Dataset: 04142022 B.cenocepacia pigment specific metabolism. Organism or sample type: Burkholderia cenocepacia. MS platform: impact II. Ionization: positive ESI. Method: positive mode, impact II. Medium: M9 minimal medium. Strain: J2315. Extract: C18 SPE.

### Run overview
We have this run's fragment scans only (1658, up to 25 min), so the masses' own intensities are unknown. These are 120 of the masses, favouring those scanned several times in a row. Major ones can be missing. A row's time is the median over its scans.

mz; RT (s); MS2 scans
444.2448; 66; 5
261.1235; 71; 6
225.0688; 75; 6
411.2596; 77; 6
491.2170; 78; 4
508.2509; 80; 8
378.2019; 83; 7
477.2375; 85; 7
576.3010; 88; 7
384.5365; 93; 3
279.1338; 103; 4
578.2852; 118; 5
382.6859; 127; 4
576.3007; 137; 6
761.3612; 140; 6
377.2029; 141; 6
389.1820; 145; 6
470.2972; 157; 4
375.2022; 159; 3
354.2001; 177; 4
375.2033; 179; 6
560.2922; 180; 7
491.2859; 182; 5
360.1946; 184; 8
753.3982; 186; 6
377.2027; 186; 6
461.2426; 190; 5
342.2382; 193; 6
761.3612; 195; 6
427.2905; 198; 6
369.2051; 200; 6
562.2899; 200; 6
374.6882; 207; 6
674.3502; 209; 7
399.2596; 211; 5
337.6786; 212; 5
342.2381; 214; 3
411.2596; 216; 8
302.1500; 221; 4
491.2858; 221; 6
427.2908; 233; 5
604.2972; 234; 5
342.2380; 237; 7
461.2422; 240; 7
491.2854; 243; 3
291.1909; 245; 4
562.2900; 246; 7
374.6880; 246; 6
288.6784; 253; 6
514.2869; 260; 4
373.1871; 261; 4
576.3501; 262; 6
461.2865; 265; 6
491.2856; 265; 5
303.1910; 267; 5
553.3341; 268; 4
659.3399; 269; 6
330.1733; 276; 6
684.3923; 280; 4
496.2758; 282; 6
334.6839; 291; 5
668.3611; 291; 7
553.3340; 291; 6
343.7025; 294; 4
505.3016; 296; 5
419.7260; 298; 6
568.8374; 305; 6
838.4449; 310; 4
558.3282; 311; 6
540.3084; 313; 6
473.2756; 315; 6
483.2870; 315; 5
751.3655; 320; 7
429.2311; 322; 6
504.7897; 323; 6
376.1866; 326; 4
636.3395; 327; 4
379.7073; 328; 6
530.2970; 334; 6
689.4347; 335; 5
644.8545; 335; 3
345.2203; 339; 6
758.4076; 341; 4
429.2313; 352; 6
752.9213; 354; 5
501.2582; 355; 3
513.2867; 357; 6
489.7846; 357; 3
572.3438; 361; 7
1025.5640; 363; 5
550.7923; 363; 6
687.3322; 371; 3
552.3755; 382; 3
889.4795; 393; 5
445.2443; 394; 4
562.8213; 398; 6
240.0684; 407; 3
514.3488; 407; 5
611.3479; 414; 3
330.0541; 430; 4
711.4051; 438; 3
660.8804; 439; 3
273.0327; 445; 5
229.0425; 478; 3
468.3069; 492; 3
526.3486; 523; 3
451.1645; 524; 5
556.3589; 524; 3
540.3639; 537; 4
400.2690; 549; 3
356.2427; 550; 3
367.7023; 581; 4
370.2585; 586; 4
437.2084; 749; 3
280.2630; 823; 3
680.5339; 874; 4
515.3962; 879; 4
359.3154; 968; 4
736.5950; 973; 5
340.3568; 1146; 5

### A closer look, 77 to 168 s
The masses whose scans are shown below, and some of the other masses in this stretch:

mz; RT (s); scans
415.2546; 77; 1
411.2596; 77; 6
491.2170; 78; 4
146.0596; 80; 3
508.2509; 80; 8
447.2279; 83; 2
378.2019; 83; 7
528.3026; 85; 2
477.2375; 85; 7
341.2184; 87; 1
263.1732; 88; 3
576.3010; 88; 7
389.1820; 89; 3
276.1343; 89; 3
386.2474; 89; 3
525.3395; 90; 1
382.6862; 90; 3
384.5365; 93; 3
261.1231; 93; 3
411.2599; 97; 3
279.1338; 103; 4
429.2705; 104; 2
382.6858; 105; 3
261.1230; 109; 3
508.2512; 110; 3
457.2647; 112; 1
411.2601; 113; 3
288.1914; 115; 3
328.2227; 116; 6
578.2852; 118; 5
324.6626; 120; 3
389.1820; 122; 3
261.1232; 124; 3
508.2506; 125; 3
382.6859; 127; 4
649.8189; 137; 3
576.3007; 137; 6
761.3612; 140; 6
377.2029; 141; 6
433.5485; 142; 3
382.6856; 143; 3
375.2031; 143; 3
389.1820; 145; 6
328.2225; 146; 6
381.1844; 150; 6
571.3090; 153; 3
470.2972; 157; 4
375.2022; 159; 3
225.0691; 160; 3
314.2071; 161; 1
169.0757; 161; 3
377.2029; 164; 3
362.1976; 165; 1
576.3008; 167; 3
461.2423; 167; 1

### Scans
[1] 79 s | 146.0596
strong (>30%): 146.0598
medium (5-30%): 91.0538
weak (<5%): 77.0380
Composition C9H8NO+; not identified further. This scan alone may not settle the call.
Peaks: 77.0380 = C6H5+ (loss of C3H3NO) | 91.0538 = C7H7+ (loss of C2HNO) | 146.0598 = precursor

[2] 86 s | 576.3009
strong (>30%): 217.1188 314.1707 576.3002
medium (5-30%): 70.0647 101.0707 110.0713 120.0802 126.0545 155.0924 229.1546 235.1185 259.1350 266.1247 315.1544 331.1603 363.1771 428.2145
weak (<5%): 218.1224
Ion formula probably C23H42N7O10+. This spectrum alone may not be enough to confirm it.
Peaks: 70.0647 = C4H8N+ | 101.0707 = C4H9N2O+ | 110.0713 = C5H8N3+ | 120.0802 = C8H10N+ | 126.0545 = C6H8NO2+ | 155.0924 = C6H11N4O+ | 229.1546 = C11H21N2O3+ | 235.1185 = C11H15N4O2+ | 266.1247 = C11H16N5O3+ | 315.1544 = C14H23N2O6+ | 363.1771 = C18H25N3O5+• | 576.3002 = precursor

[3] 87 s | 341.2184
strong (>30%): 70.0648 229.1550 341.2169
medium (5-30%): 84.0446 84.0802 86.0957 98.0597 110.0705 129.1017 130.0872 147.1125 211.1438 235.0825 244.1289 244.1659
[M+H]+ of C16H28N4O4; probably prolylprolyllysine, NCCCCC(NC(=O)C1CCCN1C(=O)C1CCCN1)C(=O)O or a near isomer. Class: Polypeptides.
Chance of each structure for C16H28N4O4 [M+H]+: prolylprolyllysine, NCCCCC(NC(=O)C1CCCN1C(=O)C1CCCN1)C(=O)O: 0.26 | none of these: 0.74
Peaks: 70.0648 = C4H8N+ | 84.0446 = C4H6NO+ | 84.0802 = C5H10N+ | 86.0957 = C5H12N+ | 98.0597 = C5H8NO+ | 110.0705 = C5H8N3+ | 129.1017 = C6H13N2O+ | 147.1125 = C6H15N2O2+ | 211.1438 = C11H19N2O2+ | 229.1550 = C11H21N2O3+ | 244.1289 = C10H18N3O4+ (loss of C6H11N) | 244.1659 = C11H22N3O3+ (loss of C5H7NO) | 341.2169 = precursor

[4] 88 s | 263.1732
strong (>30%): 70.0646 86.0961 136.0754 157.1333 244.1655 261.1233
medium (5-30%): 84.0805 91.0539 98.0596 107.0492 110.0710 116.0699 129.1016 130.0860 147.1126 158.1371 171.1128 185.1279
By mass alone: 171.1128 C8H15N2O2+, 157.1333 C8H17N2O+, 147.1126 C6H15N2O2+, 136.0754 C8H10NO+, 130.0860 C6H12NO2+, 129.1016 C6H13N2O+, 116.0699 C5H10NO2+, 98.0596 C5H8NO+, 91.0539 C7H7+, 86.0961 C5H12N+, 84.0805 C5H10N+, 70.0646 C4H8N+. Commonly read as 136.0754 (tyrosine immonium), 86.0961 (leucine or isoleucine immonium), 84.0805 (lysine or pipecolate immonium), though other structures fit.

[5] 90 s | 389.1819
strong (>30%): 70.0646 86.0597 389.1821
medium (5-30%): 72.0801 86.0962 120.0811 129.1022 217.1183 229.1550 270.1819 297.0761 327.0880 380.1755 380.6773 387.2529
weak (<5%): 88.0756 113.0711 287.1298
Formula candidates: C19H25N4O5+, score 0.17. By mass alone: 129.1022 C6H13N2O+, 120.0811 C8H10N+, 113.0711 C5H9N2O+, 88.0756 C4H10NO+, 86.0962 C5H12N+, 86.0597 C4H8NO+, 72.0801 C4H10N+, 70.0646 C4H8N+. Commonly read as 86.0962 (leucine or isoleucine immonium), 70.0646 (proline immonium), though other structures fit.

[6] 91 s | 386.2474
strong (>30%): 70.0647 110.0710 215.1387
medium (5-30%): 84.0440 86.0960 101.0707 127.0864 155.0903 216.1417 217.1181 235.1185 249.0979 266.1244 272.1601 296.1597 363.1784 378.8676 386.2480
C18H33N4O5+; most likely C18H32N4O5 as [M+H]+. No structure assigned. Class: Polypeptides. What was isolated is the M+1 isotope of that ion.

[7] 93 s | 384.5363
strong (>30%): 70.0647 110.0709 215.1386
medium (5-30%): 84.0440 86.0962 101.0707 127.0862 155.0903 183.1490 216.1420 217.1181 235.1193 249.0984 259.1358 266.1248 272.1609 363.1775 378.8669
By mass alone: 127.0862 C6H11N2O+, 110.0709 C5H8N3+, 101.0707 C4H9N2O+, 86.0962 C5H12N+, 84.0440 C4H6NO+, 70.0647 C4H8N+. Commonly read as 110.0709 (histidine immonium), 86.0962 (leucine or isoleucine immonium), 84.0440 (glutamate or glutamine fragment), though other structures fit.

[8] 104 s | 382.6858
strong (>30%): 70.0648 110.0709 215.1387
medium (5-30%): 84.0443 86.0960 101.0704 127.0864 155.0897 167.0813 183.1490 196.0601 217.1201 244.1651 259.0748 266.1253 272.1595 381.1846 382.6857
By mass alone: 167.0813 C8H11N2O2+, 127.0864 C6H11N2O+, 110.0709 C5H8N3+, 101.0704 C4H9N2O+, 86.0960 C5H12N+, 84.0443 C4H6NO+, 70.0648 C4H8N+. Commonly read as 110.0709 (histidine immonium), 86.0960 (leucine or isoleucine immonium), 84.0443 (glutamate or glutamine fragment), though other structures fit.

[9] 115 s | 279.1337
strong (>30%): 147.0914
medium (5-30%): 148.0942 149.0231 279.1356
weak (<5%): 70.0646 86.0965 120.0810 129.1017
Likely alpha-ribazole, Cc1cc2ncn(C3OC(CO)C(O)C3O)c2cc1C (C14H18N2O4, [M+H]+). Class: Nucleoside and nucleotide analogues.
Chance of each structure for C14H18N2O4 [M+H]+: alpha-ribazole, Cc1cc2ncn(C3OC(CO)C(O)C3O)c2cc1C: 0.81 | none of these: 0.19
Peaks: 70.0646 = C4H8N+ | 86.0965 = C5H12N+ | 147.0914 = C9H11N2+ from *n1cnc2cc(C)c(C)cc21 | 149.0231 = C8H5O3+ | 279.1356 = precursor

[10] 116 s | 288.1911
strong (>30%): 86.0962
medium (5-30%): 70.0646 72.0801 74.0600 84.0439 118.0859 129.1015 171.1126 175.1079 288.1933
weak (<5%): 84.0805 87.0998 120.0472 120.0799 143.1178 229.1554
Tentatively Ile-Gly-Val, CCC(C)C(N)C(=O)NCC(=O)NC(C(=O)O)C(C)C or a related isomer (C13H25N3O4, [M+H]+). Class: Polypeptides.
Peaks: 70.0646 = C4H8N+ | 72.0801 = C4H10N+ | 74.0600 = C3H8NO+ | 84.0439 = C4H6NO+ | 86.0962 = C5H12N+ | 118.0859 = C5H12NO2+ | 120.0799 = C8H10N+ | 129.1015 = C6H13N2O+ | 171.1126 = C8H15N2O2+ | 175.1079 = C7H15N2O3+ | 288.1933 = precursor

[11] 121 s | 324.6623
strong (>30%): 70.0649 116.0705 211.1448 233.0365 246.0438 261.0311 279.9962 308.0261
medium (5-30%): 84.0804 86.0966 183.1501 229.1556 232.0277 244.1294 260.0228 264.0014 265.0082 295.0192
By mass alone: 116.0705 C5H10NO2+, 86.0966 C5H12N+, 84.0804 C5H10N+, 70.0649 C4H8N+. Commonly read as 86.0966 (leucine or isoleucine immonium), 84.0804 (lysine or pipecolate immonium), 70.0649 (proline immonium), though other structures fit.

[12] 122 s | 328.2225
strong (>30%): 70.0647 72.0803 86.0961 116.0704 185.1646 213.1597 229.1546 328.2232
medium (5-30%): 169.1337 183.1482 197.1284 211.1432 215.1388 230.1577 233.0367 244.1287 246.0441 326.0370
C16H30N3O4+; most likely C16H29N3O4 as [M+H]+. No structure assigned. Class: Carboxylic acids and derivatives.
Chance of each structure for C16H29N3O4 [M+H]+: Ile-Val-Pro, CCC(C)C(N)C(=O)NC(C(=O)N1CCCC1C(=O)O)C(C)C: 0.14 | Leu-Val-Pro, CC(C)CC(N)C(=O)NC(C(=O)N1CCCC1C(=O)O)C(C)C: 0.06 | Val-Ile-Pro, CCC(C)C(NC(=O)C(N)C(C)C)C(=O)N1CCCC1C(=O)O: 0.06 | none of these: 0.74
Peaks: 70.0647 = C4H8N+ | 72.0803 = C4H10N+ | 86.0961 = C5H12N+ | 116.0704 = C5H10NO2+ | 169.1337 = C9H17N2O+ | 183.1482 = C10H19N2O+ | 185.1646 = C10H21N2O+ | 197.1284 = C10H17N2O2+ | 211.1432 = C11H19N2O2+ | 213.1597 = C11H21N2O2+ | 215.1388 = C10H19N2O3+ | 229.1546 = C11H21N2O3+ (loss of C5H9NO) | 244.1287 = C10H18N3O4+ (loss of C6H12) | 328.2232 = precursor

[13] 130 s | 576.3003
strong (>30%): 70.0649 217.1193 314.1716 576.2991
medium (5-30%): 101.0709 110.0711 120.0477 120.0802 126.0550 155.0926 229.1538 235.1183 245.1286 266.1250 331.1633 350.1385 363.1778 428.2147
Ion formula probably C23H42N7O10+. This spectrum alone may not be enough to confirm it.
Peaks: 70.0649 = C4H8N+ | 101.0709 = C4H9N2O+ | 110.0711 = C5H8N3+ | 120.0802 = C8H10N+ | 126.0550 = C6H8NO2+ | 155.0926 = C6H11N4O+ | 217.1193 = C10H13N6+ | 229.1538 = C11H21N2O3+ | 235.1183 = C11H15N4O2+ | 245.1286 = C14H17N2O2+ | 266.1250 = C11H16N5O3+ | 363.1778 = C18H25N3O5+• | 576.2991 = precursor

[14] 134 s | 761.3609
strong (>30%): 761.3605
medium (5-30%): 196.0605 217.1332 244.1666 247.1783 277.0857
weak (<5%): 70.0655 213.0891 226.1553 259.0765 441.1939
Ion formula probably C29H54N8NaO14+. Another ion of the same compound would help confirm this.
Peaks: 70.0655 = C4H8N+ | 217.1332 = C13H17N2O+ | 244.1666 = C14H23NNaO+ | 761.3605 = precursor

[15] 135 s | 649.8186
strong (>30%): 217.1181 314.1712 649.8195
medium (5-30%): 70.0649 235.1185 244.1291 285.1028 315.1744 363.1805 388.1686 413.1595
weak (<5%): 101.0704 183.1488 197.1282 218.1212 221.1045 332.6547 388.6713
By mass alone: 101.0704 C4H9N2O+, 70.0649 C4H8N+. Commonly read as 70.0649 (proline immonium), though other structures fit.

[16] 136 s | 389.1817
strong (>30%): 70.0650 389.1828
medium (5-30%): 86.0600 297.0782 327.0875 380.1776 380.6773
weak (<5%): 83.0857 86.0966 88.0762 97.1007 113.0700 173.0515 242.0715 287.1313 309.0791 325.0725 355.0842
By mass alone: 97.1007 C7H13+, 86.0966 C5H12N+, 86.0600 C4H8NO+, 83.0857 C6H11+, 70.0650 C4H8N+. Commonly read as 70.0650 (proline immonium), though other structures fit.

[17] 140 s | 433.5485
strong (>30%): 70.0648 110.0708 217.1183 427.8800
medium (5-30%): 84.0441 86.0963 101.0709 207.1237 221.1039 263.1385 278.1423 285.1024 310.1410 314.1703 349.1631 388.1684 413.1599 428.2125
By mass alone: 110.0708 C5H8N3+, 101.0709 C4H9N2O+, 86.0963 C5H12N+, 84.0441 C4H6NO+, 70.0648 C4H8N+. Commonly read as 110.0708 (histidine immonium), 86.0963 (leucine or isoleucine immonium), 84.0441 (glutamate or glutamine fragment), though other structures fit.

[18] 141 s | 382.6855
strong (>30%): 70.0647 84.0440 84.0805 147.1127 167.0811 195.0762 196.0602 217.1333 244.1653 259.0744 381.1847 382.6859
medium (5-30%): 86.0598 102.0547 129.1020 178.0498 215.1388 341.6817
By mass alone: 167.0811 C8H11N2O2+, 147.1127 C6H15N2O2+, 129.1020 C6H13N2O+, 102.0547 C4H8NO2+, 86.0598 C4H8NO+, 84.0805 C5H10N+, 84.0440 C4H6NO+, 70.0647 C4H8N+. Commonly read as 84.0805 (lysine or pipecolate immonium), 84.0440 (glutamate or glutamine fragment), 70.0647 (proline immonium), though other structures fit.

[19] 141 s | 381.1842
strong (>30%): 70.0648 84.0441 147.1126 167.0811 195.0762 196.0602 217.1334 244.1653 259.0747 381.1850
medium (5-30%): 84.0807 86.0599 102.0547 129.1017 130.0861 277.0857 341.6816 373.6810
By mass alone: 167.0811 C8H11N2O2+, 147.1126 C6H15N2O2+, 130.0861 C6H12NO2+, 129.1017 C6H13N2O+, 102.0547 C4H8NO2+, 86.0599 C4H8NO+, 84.0807 C5H10N+, 84.0441 C4H6NO+, 70.0648 C4H8N+. Commonly read as 84.0807 (lysine or pipecolate immonium), 84.0441 (glutamate or glutamine fragment), 70.0648 (proline immonium), though other structures fit.

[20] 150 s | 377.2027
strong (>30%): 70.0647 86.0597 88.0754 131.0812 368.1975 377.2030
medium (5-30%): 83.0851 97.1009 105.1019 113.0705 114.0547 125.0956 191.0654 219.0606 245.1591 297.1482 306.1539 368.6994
Formula candidates: C15H29N4O7+, score 0.50. If right, neutral C15H28N4O7, [M+H]+. Under C15H29N4O7+: fragments: 306.1539 C13H24NO7+, 219.0606 C7H11N2O6+, 191.0654 C6H11N2O5+, 131.0812 C5H11N2O2+, 125.0956 C8H13O+, 114.0547 C5H8NO2+, 113.0705 C5H9N2O+, 105.1019 C4H13N2O+, 97.1009 C7H13+, 88.0754 C4H10NO+, 86.0597 C4H8NO+, 83.0851 C6H11+, 70.0647 C4H8N+.

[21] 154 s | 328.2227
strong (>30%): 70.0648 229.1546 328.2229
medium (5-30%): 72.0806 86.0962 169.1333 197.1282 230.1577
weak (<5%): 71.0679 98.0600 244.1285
Tentatively Diprotin B, CC(C)CC(NC(=O)C1CCCN1C(=O)C(N)C(C)C)C(=O)O or a related isomer (C16H29N3O4, [M+H]+). Class: Carboxylic acids and derivatives.
Chance of each structure for C16H29N3O4 [M+H]+: Diprotin B, CC(C)CC(NC(=O)C1CCCN1C(=O)C(N)C(C)C)C(=O)O: 0.30 | CCC(C)C(NC(=O)C1CCCN1C(=O)C(N)C(C)C)C(=O)O: 0.11 | none of these: 0.59
Peaks: 70.0648 = C4H8N+ | 72.0806 = C4H10N+ | 86.0962 = C5H12N+ | 169.1333 = C9H17N2O+ | 197.1282 = C10H17N2O2+ | 229.1546 = C11H21N2O3+ (loss of C5H9NO) | 328.2229 = precursor

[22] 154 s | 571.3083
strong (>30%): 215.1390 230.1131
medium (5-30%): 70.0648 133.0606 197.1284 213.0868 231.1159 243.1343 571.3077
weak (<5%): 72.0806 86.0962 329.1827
Ion formula probably C25H43N6O9+. This scan alone may not settle the call.
Chance of each structure for C25H42N6O9 [M+H]+: CCC(C)C(NC(=O)C(N)CCC(=O)O)C(=O)NC(C(=O)N1CCCC1C(=O)NC(CC(N)=O)C(=O)O)C(C)C: 0.24 | none of these: 0.76
Peaks: 70.0648 = C4H8N+ | 133.0606 = C4H9N2O3+ | 197.1284 = C10H17N2O2+ | 213.0868 = C9H13N2O4+ | 215.1390 = C10H19N2O3+ | 230.1131 = C9H16N3O4+ | 571.3077 = precursor

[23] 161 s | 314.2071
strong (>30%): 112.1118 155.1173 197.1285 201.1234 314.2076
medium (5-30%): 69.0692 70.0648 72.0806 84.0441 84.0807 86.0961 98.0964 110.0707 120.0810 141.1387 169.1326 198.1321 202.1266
Composition C15H28N3O4+; not identified further.
Peaks: 69.0692 = C5H9+ | 70.0648 = C4H8N+ | 72.0806 = C4H10N+ | 84.0441 = C4H6NO+ | 84.0807 = C5H10N+ | 86.0961 = C5H12N+ | 98.0964 = C6H12N+ | 110.0707 = C5H8N3+ | 112.1118 = C7H14N+ | 120.0810 = C8H10N+ | 141.1387 = C8H17N2+ | 155.1173 = C8H15N2O+ | 169.1326 = C9H17N2O+ | 197.1285 = C10H17N2O2+ | 201.1234 = C9H17N2O3+ | 314.2076 = precursor

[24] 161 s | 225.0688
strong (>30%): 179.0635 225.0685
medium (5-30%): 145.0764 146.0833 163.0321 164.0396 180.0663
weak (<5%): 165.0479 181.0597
C10H13N2O2S+; most likely C10H12N2O2S as [M+H]+. No structure assigned.
Peaks: 145.0764 = C9H9N2+ (loss of CH4O2S) | 163.0321 = C8H7N2S+ (loss of C2H6O2) | 164.0396 = C8H8N2S+• | 165.0479 = C8H9N2S+ (loss of C2H4O2) | 179.0635 = C9H11N2S+ (loss of CH2O2) | 225.0685 = precursor

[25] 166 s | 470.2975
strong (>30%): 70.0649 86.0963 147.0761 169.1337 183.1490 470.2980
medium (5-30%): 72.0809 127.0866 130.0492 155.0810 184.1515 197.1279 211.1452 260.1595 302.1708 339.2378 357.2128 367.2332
C22H40N5O6+; most likely C22H39N5O6 as [M+H]+. No structure assigned. Class: Polypeptides.
Peaks: 70.0649 = C4H8N+ | 72.0809 = C4H10N+ | 86.0963 = C5H12N+ | 127.0866 = C6H11N2O+ | 130.0492 = C5H8NO3+ | 147.0761 = C5H11N2O3+ | 155.0810 = C7H11N2O2+ | 169.1337 = C9H17N2O+ | 183.1490 = C10H19N2O+ | 197.1279 = C10H17N2O2+ | 260.1595 = C11H22N3O4+ | 302.1708 = C13H24N3O5+ | 339.2378 = C17H31N4O3+ | 357.2128 = C16H29N4O5+ | 367.2332 = C18H31N4O4+ | 470.2980 = precursor

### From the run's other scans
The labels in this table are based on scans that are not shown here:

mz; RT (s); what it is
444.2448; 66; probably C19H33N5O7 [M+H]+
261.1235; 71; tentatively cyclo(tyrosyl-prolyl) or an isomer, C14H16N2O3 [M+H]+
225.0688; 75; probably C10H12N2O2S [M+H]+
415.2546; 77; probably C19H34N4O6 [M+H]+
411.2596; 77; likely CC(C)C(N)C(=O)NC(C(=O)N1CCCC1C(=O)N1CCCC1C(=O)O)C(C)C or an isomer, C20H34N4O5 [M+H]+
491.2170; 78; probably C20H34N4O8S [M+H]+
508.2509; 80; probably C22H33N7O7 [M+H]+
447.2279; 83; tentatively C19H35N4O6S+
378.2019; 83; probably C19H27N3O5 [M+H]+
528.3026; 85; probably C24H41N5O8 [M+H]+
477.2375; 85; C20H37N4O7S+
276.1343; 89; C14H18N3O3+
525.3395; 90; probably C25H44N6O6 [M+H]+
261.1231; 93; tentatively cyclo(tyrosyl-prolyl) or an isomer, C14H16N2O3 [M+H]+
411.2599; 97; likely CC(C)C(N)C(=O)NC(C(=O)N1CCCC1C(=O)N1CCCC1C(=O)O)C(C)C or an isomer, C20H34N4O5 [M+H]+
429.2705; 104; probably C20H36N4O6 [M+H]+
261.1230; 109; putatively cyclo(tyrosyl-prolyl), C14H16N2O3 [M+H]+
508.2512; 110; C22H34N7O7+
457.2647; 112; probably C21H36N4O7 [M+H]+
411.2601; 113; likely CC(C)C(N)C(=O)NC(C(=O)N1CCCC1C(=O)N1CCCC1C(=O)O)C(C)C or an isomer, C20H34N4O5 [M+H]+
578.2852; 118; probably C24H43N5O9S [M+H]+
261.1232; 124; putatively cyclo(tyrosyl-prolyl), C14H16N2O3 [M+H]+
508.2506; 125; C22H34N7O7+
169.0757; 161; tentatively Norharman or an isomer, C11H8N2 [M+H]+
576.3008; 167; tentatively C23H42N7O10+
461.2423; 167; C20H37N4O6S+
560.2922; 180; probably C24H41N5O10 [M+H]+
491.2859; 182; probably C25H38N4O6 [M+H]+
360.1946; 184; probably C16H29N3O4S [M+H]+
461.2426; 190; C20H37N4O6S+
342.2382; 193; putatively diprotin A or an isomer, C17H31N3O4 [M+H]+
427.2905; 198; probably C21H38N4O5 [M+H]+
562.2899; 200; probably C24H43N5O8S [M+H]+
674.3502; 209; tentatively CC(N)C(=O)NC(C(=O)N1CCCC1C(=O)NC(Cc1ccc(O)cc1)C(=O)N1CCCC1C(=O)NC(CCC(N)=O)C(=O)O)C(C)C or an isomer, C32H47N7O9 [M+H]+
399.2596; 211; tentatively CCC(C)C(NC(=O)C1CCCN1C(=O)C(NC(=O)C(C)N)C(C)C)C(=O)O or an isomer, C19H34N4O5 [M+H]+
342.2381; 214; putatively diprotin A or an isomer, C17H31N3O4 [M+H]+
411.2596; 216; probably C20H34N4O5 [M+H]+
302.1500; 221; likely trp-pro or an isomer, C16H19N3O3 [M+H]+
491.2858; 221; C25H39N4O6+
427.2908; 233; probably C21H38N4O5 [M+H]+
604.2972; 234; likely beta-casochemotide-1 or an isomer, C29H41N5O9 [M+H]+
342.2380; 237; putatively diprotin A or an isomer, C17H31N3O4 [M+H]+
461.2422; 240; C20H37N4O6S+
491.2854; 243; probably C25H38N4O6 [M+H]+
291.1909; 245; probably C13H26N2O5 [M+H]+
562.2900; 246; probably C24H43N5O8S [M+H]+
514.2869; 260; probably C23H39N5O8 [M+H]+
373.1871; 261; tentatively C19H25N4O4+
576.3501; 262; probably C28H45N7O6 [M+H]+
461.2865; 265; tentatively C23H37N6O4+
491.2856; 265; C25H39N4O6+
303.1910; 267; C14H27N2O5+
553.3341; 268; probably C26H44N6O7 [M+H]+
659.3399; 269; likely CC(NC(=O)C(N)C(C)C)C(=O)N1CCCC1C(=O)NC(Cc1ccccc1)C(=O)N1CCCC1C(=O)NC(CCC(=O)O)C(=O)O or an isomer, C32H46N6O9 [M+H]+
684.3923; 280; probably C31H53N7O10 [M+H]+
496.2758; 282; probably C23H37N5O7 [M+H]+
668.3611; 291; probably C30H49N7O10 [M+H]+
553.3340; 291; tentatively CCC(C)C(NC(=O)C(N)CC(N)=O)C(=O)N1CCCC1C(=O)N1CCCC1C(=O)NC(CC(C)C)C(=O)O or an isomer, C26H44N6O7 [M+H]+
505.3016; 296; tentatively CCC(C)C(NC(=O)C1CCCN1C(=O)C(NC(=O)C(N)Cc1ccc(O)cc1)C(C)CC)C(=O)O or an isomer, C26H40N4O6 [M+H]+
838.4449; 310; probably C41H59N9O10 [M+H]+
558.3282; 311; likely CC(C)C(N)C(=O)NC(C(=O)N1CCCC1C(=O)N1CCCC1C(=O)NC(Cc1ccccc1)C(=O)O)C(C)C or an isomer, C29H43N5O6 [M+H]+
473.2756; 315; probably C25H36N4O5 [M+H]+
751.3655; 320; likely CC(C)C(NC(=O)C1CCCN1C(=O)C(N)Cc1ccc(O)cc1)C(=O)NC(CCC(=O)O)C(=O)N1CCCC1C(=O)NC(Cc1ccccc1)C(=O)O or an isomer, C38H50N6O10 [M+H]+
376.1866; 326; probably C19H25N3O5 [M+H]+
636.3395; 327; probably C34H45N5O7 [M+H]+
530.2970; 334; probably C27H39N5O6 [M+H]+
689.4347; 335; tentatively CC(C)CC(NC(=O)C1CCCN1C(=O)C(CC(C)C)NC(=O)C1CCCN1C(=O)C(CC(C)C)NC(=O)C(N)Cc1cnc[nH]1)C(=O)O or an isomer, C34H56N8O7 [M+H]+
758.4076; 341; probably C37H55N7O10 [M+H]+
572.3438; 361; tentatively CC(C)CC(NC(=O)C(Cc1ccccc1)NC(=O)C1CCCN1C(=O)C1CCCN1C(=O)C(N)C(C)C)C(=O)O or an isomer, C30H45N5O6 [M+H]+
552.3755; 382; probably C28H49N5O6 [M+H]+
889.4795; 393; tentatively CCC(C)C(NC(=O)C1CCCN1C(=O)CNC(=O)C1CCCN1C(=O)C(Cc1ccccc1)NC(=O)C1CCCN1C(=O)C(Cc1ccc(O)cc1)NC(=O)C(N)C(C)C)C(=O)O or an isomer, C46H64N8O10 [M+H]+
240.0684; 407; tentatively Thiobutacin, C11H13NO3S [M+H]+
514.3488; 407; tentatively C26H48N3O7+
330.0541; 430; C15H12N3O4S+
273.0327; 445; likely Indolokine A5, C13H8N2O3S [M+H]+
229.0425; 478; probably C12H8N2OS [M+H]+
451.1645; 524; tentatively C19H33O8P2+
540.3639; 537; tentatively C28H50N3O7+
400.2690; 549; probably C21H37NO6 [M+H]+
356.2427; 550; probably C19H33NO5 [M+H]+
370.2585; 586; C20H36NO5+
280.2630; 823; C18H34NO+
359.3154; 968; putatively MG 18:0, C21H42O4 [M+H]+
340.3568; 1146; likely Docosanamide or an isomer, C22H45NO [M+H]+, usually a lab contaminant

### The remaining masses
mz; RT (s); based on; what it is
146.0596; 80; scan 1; probably C9H8NO+
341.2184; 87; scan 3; likely prolylprolyllysine or an isomer, C16H28N4O4 [M+H]+
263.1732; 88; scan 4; unassigned
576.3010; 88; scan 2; tentatively C23H42N7O10+
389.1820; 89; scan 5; unassigned
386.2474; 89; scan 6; perhaps an isotope peak of C18H33N4O5+
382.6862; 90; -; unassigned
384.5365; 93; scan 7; unassigned
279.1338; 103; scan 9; likely alpha-ribazole, C14H18N2O4 [M+H]+
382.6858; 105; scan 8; unassigned
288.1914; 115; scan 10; tentatively Ile-Gly-Val or an isomer, C13H25N3O4 [M+H]+
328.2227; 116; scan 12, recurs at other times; probably C16H29N3O4 [M+H]+ (perhaps background, or a peak's tail)
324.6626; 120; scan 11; unassigned
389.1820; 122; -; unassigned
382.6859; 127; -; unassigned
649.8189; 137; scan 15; unassigned
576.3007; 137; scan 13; tentatively C23H42N7O10+
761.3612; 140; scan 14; tentatively C29H54N8NaO14+
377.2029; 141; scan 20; unassigned
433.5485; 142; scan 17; unassigned
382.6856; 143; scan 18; unassigned
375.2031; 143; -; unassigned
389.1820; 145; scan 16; unassigned
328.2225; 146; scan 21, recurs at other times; tentatively Diprotin B or an isomer, C16H29N3O4 [M+H]+ (perhaps background, or a peak's tail)
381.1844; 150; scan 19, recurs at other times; unassigned (perhaps background, or a peak's tail)
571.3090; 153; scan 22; tentatively C25H43N6O9+
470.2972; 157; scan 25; probably C22H39N5O6 [M+H]+
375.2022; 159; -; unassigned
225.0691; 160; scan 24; probably C10H12N2O2S [M+H]+
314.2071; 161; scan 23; C15H28N3O4+
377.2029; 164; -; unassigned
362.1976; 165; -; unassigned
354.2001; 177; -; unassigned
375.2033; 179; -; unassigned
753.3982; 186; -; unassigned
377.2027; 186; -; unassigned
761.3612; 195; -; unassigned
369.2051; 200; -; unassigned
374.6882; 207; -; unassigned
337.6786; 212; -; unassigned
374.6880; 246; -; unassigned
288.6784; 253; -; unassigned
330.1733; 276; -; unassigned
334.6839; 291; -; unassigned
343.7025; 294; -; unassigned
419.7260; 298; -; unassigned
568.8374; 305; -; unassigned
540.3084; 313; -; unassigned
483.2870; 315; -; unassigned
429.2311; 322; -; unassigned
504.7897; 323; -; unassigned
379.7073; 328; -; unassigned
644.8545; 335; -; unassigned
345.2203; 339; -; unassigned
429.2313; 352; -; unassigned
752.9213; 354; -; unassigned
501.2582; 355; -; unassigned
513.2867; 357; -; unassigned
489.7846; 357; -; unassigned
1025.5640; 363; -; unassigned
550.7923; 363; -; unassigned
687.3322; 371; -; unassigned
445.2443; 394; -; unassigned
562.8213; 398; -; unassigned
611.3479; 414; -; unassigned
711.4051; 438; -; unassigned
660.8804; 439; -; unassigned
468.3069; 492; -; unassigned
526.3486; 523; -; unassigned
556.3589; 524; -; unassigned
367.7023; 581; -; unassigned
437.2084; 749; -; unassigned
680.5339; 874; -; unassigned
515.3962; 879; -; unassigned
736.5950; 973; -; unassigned